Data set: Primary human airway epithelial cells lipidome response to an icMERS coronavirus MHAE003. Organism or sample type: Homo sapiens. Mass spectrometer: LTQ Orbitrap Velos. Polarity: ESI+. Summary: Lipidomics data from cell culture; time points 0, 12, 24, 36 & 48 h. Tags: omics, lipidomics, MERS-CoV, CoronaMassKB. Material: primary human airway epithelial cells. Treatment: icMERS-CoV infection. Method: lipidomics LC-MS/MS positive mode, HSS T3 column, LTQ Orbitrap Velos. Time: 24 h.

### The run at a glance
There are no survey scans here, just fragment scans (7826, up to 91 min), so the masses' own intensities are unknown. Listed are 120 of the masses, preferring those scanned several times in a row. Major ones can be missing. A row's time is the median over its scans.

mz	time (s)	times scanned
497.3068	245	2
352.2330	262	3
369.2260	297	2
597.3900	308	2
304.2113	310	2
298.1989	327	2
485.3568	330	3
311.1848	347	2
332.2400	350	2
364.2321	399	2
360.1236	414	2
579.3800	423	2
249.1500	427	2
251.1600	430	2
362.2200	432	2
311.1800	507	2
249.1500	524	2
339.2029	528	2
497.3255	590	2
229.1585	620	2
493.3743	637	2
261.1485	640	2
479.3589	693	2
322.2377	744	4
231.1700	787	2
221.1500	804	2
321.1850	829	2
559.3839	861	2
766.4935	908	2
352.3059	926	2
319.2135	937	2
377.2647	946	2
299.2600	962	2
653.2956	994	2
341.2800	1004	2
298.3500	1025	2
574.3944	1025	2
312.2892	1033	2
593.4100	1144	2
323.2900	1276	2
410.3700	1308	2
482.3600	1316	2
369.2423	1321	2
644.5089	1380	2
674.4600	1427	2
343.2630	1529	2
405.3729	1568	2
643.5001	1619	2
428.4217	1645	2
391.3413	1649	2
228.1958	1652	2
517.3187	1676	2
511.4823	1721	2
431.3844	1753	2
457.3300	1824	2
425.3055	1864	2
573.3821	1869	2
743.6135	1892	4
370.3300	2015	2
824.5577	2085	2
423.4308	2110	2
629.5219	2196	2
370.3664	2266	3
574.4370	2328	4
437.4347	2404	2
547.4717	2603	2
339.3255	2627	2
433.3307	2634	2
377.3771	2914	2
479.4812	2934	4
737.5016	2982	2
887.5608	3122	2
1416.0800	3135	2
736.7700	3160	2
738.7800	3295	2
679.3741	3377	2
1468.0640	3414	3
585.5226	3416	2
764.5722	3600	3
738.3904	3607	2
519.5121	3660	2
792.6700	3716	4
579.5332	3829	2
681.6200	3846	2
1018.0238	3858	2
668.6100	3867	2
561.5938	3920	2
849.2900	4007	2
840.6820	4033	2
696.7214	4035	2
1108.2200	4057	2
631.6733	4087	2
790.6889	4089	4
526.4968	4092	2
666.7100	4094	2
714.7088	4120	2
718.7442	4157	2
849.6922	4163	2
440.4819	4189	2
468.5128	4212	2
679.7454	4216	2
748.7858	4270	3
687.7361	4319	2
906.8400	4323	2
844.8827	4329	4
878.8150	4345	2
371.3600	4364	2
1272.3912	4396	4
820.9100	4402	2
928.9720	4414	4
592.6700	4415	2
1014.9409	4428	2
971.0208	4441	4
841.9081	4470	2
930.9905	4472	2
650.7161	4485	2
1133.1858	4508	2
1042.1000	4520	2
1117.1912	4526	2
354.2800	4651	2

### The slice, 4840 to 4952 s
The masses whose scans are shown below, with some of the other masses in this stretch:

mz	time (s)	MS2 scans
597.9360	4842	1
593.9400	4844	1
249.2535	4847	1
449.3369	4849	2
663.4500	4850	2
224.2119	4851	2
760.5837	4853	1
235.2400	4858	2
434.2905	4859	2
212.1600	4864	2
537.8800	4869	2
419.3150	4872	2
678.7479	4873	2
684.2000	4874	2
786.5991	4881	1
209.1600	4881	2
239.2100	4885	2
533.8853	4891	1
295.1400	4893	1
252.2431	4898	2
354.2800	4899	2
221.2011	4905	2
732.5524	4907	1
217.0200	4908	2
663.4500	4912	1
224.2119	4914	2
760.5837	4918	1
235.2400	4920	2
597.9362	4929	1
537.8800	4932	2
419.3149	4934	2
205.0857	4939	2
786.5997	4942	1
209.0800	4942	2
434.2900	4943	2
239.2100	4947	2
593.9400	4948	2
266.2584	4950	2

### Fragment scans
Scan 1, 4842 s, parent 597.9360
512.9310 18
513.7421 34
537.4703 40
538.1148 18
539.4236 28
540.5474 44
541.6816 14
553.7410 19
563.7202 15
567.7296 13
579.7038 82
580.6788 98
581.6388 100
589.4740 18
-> Likely inorganic or metal-containing ion.

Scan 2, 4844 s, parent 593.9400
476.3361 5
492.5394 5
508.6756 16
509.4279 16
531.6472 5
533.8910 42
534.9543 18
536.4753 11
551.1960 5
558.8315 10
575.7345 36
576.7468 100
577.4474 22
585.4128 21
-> Likely inorganic or metal-containing ion.

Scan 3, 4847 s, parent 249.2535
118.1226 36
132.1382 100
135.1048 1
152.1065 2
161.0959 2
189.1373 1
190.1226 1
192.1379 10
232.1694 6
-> By mass alone: 132.1382 C7H18NO+, 118.1226 C6H16NO+.

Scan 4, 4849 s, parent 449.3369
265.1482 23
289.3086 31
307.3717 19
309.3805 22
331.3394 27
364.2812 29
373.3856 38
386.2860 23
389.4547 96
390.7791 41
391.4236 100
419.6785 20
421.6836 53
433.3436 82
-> Tentative composition C26H45N2O4+. A better scan would help confirm this. Much of the strong signal is not assigned to this ion.

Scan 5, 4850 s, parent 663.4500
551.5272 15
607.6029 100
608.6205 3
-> The ion is C42H64O4P+. A better scan would help confirm this. Much of the strong signal is not assigned to this ion.

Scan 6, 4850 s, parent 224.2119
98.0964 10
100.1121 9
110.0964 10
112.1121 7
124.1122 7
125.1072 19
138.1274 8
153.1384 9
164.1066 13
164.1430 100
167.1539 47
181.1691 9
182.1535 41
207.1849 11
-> C13H26N3+; most likely C13H25N3 as [M+H]+. No structure assigned.
Peak assignments:
  98.0964: C6H12N+ (C7H14N2 lost)
  100.1121: C6H14N+ (C7H12N2 lost)
  110.0964: C7H12N+ (C6H14N2 lost)
  112.1121: C7H14N+ (C6H12N2 lost)
  124.1122: C8H14N+ (C5H12N2 lost)
  125.1072: C7H13N2+ (C6H13N lost)
  138.1274: C9H16N+ (C4H10N2 lost)
  153.1384: C9H17N2+ (C4H9N lost)
  164.1430: C11H18N+ (C2H8N2 lost)
  167.1539: C10H19N2+ (C3H7N lost)
  181.1691: C11H21N2+ (C2H5N lost)
  207.1849: C13H23N2+ (NH3 lost)
Possible structures for C13H25N3 [M+H]+ (probability):
  CC(C)C1N2CC3(C)CN1CC(C)(C2)C3N (0.11)
  something else (0.89)

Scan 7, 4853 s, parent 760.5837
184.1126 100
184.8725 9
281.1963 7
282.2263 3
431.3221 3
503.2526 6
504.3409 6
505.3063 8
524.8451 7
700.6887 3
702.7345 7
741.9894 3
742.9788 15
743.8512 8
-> The ion is C42H83NO8P+.
Peak assignments:
  184.1126: C13H14N+

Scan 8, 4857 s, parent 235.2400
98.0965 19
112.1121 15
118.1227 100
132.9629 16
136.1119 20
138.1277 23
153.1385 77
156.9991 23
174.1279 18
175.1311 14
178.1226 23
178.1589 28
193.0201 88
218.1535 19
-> The ion at 118.1227 would be the monomer if this is a proton-bound dimer. By mass alone: 118.1227 C6H16NO+.

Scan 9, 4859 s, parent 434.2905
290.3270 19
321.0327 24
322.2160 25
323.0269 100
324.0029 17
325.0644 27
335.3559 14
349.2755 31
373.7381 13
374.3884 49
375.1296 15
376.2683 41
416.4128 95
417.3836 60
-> Tentative composition C25H40NO5+. A better scan would help confirm this. Much of the strong signal is not assigned to this ion.

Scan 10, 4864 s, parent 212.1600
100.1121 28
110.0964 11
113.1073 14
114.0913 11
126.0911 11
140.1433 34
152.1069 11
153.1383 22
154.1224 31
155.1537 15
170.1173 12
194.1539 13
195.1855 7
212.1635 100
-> Not annotated.

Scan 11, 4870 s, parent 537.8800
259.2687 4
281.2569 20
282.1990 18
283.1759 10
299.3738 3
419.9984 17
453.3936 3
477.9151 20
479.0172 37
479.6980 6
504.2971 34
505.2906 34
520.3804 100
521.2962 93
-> Likely inorganic or metal-containing ion. A better scan would help confirm this.

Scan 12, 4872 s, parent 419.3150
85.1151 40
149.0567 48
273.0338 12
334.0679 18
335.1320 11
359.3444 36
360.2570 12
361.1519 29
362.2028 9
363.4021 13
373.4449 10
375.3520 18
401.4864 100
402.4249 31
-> Tentative composition C26H43O4+. A better scan would help confirm this. Much of the strong signal is not assigned to this ion.

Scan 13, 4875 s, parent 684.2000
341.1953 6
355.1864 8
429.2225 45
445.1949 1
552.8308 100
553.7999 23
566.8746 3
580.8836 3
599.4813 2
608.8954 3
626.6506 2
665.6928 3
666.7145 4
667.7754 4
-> Likely siloxane background ion. A better scan would help confirm this.

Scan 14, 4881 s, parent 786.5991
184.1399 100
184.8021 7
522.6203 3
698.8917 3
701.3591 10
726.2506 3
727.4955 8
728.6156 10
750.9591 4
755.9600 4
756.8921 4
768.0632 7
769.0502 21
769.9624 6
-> Tentative composition C44H85NO8P+.

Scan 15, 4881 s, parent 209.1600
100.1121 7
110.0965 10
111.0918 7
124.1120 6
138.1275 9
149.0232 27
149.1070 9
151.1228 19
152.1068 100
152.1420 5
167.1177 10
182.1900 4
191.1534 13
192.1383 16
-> Not annotated.

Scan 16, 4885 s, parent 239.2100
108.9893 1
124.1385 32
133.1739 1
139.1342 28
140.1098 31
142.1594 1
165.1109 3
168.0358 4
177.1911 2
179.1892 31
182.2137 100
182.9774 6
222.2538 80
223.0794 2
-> The ion is C14H27N2O+. A better scan would help confirm this. Much of the strong signal is not assigned to this ion.

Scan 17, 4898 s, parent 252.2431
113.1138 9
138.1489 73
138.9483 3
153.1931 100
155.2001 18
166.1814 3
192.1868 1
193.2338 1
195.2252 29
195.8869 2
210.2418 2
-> The ion is C15H30N3+. A better scan would help confirm this. Much of the strong signal is not assigned to this ion.

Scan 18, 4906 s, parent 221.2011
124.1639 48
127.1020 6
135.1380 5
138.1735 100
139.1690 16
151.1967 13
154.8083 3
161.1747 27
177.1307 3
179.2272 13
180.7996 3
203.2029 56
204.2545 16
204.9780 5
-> Tentative composition C14H25N2+. Another ion of the same compound would help confirm this. Much of the strong signal is not assigned to this ion.

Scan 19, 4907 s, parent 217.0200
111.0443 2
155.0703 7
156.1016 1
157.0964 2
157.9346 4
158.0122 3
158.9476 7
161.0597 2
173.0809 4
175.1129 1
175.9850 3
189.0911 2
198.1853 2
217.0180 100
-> No annotation.

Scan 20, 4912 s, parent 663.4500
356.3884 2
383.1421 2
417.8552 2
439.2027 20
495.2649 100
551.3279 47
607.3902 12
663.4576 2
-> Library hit: Tris(2,4-di-tert-butylphenyl)phosphate; C42H63O4P; [M+H]+; CC(C)(C)c1ccc(OP(=O)(Oc2ccc(C(C)(C)C)cc2C(C)(C)C)Oc2ccc(C(C)(C)C)cc2C(C)(C)C)c(C(C)(C)C)c1.
Peak assignments:
  383.1421: C22H24O4P+
  439.2027: C26H32O4P+
  495.2649: C30H40O4P+ (C12H24 lost)
  551.3279: C34H48O4P+ (C8H16 lost)
  607.3902: C38H56O4P+ (C4H8 lost)
  663.4576: C42H64O4P+ precursor

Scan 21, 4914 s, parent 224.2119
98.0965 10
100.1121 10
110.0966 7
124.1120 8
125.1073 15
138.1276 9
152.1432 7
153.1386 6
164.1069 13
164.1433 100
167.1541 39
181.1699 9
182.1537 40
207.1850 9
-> C13H26N3+; most likely C13H25N3 as [M+H]+. No structure assigned.
Peak assignments:
  98.0965: C6H12N+ (C7H14N2 lost)
  100.1121: C6H14N+ (C7H12N2 lost)
  110.0966: C7H12N+ (C6H14N2 lost)
  124.1120: C8H14N+ (C5H12N2 lost)
  125.1073: C7H13N2+ (C6H13N lost)
  138.1276: C9H16N+ (C4H10N2 lost)
  152.1432: C10H18N+ (C3H8N2 lost)
  153.1386: C9H17N2+ (C4H9N lost)
  164.1433: C11H18N+ (C2H8N2 lost)
  167.1541: C10H19N2+ (C3H7N lost)
  181.1699: C11H21N2+ (C2H5N lost)
  207.1850: C13H23N2+ (NH3 lost)
Possible structures for C13H25N3 [M+H]+ (probability):
  CC(C)C1N2CC3(C)CN1CC(C)(C2)C3N (0.11)
  something else (0.89)

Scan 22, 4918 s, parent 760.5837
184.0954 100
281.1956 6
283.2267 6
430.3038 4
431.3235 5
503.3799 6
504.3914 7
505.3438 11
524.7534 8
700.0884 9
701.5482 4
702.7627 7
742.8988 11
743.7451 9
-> Tentative composition C42H83NO8P+. A better scan would help confirm this.

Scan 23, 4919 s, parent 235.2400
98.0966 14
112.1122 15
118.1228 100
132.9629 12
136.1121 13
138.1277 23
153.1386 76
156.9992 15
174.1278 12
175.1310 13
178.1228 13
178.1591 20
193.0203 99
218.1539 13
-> The ion at 118.1228 would be the monomer if this is a proton-bound dimer. By mass alone: 118.1228 C6H16NO+.

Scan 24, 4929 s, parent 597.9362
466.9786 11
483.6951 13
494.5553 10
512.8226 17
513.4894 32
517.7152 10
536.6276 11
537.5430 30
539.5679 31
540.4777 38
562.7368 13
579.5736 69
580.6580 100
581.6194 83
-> Likely inorganic or metal-containing ion.

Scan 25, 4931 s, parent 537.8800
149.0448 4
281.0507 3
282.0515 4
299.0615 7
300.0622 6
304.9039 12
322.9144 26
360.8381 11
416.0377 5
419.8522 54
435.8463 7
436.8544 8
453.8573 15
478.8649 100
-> Likely inorganic or metal-containing ion.

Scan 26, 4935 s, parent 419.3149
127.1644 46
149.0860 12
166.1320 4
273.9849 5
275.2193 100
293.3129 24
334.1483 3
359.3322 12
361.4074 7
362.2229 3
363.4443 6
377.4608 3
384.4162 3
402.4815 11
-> Tentative composition C26H43O4+. A better scan would help confirm this.

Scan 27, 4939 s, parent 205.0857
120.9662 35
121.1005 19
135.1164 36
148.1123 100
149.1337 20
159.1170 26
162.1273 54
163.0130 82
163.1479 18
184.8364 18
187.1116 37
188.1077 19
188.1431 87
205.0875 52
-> No confident match or formula.

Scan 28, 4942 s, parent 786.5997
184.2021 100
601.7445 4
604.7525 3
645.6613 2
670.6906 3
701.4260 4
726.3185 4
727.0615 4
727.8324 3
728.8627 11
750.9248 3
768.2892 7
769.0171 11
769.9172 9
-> Tentative composition C44H85NO8P+. Much of the strong signal is not assigned to this ion.

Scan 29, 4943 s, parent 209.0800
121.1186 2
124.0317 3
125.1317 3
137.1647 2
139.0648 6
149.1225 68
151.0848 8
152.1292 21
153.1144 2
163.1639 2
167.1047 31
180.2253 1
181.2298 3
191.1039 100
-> Tentative composition C11H13O4+. A better scan would help confirm this. Much of the strong signal is not assigned to this ion.

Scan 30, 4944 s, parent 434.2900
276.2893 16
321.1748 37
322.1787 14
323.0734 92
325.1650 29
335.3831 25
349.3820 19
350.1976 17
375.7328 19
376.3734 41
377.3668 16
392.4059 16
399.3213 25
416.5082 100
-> Tentative composition C25H40NO5+. A better scan would help confirm this. Much of the strong signal is not assigned to this ion.

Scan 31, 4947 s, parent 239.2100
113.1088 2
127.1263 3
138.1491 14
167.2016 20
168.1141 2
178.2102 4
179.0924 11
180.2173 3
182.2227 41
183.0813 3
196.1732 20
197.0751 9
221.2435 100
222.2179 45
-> The ion is C14H27N2O+. A better scan would help confirm this. Much of the strong signal is not assigned to this ion.

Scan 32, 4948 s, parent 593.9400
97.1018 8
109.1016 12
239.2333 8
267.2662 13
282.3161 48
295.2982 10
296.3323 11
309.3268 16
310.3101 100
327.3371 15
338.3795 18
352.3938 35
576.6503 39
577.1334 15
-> By mass alone: 109.1016 C8H13+, 97.1018 C7H13+.

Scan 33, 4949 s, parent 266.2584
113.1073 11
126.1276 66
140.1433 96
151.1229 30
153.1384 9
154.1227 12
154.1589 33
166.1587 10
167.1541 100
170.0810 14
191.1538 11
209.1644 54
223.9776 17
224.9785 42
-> By mass alone: 167.1541 C10H19N2+, 166.1587 C11H20N+, 154.1589 C10H20N+, 153.1384 C9H17N2+, 151.1229 C9H15N2+, 140.1433 C9H18N+, 126.1276 C8H16N+, 113.1073 C6H13N2+. Ranked ion formulas (unconfirmed): C16H32N3+, score 0.14.

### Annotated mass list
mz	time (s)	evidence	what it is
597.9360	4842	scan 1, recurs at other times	probably an inorganic or metal-containing ion (perhaps background, or a peak's tail)
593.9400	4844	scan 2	probably an inorganic or metal-containing ion
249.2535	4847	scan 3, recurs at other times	unlabelled (perhaps background, or a peak's tail)
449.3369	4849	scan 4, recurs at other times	tentatively C26H45N2O4+ (the spectrum may be mixed) (perhaps background, or a peak's tail)
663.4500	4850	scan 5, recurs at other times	probably C42H64O4P+ (the spectrum may be mixed) (perhaps background, or a peak's tail)
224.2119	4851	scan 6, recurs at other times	probably C13H25N3 [M+H]+ (perhaps background, or a peak's tail)
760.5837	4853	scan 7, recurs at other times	C42H83NO8P+ (perhaps background, or a peak's tail)
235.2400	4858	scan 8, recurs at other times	unlabelled (perhaps background, or a peak's tail)
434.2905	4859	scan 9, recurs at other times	tentatively C25H40NO5+ (the spectrum may be mixed) (perhaps background, or a peak's tail)
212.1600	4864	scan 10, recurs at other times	unlabelled (perhaps background, or a peak's tail)
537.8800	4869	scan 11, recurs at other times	probably an inorganic or metal-containing ion (perhaps background, or a peak's tail)
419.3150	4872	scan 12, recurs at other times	tentatively C26H43O4+ (the spectrum may be mixed) (perhaps background, or a peak's tail)
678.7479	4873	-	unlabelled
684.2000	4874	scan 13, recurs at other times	probably a siloxane background ion (perhaps background, or a peak's tail)
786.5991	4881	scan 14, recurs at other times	tentatively C44H85NO8P+ (perhaps background, or a peak's tail)
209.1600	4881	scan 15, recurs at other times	unlabelled (perhaps background, or a peak's tail)
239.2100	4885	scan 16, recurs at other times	probably C14H27N2O+ (the spectrum may be mixed) (perhaps background, or a peak's tail)
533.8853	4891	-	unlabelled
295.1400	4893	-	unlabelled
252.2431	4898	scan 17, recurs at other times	probably C15H30N3+ (the spectrum may be mixed) (perhaps background, or a peak's tail)
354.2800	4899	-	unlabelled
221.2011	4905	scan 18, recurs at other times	tentatively C14H25N2+ (the spectrum may be mixed) (perhaps background, or a peak's tail)
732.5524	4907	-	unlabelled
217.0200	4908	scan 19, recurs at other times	unlabelled (perhaps background, or a peak's tail)
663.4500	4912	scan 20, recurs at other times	putatively Tris(2,4-di-tert-butylphenyl)phosphate, C42H63O4P [M+H]+, usually a lab contaminant (perhaps background, or a peak's tail)
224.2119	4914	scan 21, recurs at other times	probably C13H25N3 [M+H]+ (perhaps background, or a peak's tail)
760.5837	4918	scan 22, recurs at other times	tentatively C42H83NO8P+ (perhaps background, or a peak's tail)
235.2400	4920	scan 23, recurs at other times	unlabelled (perhaps background, or a peak's tail)
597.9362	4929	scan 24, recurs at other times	probably an inorganic or metal-containing ion (perhaps background, or a peak's tail)
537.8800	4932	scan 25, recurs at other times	probably an inorganic or metal-containing ion (perhaps background, or a peak's tail)
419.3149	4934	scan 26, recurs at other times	tentatively C26H43O4+ (perhaps background, or a peak's tail)
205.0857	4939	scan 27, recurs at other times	unlabelled (perhaps background, or a peak's tail)
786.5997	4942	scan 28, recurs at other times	tentatively C44H85NO8P+ (the spectrum may be mixed) (perhaps background, or a peak's tail)
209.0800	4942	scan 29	tentatively C11H13O4+ (the spectrum may be mixed)
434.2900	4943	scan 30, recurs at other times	tentatively C25H40NO5+ (the spectrum may be mixed) (perhaps background, or a peak's tail)
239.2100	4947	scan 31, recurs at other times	probably C14H27N2O+ (the spectrum may be mixed) (perhaps background, or a peak's tail)
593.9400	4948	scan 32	unlabelled
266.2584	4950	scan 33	unlabelled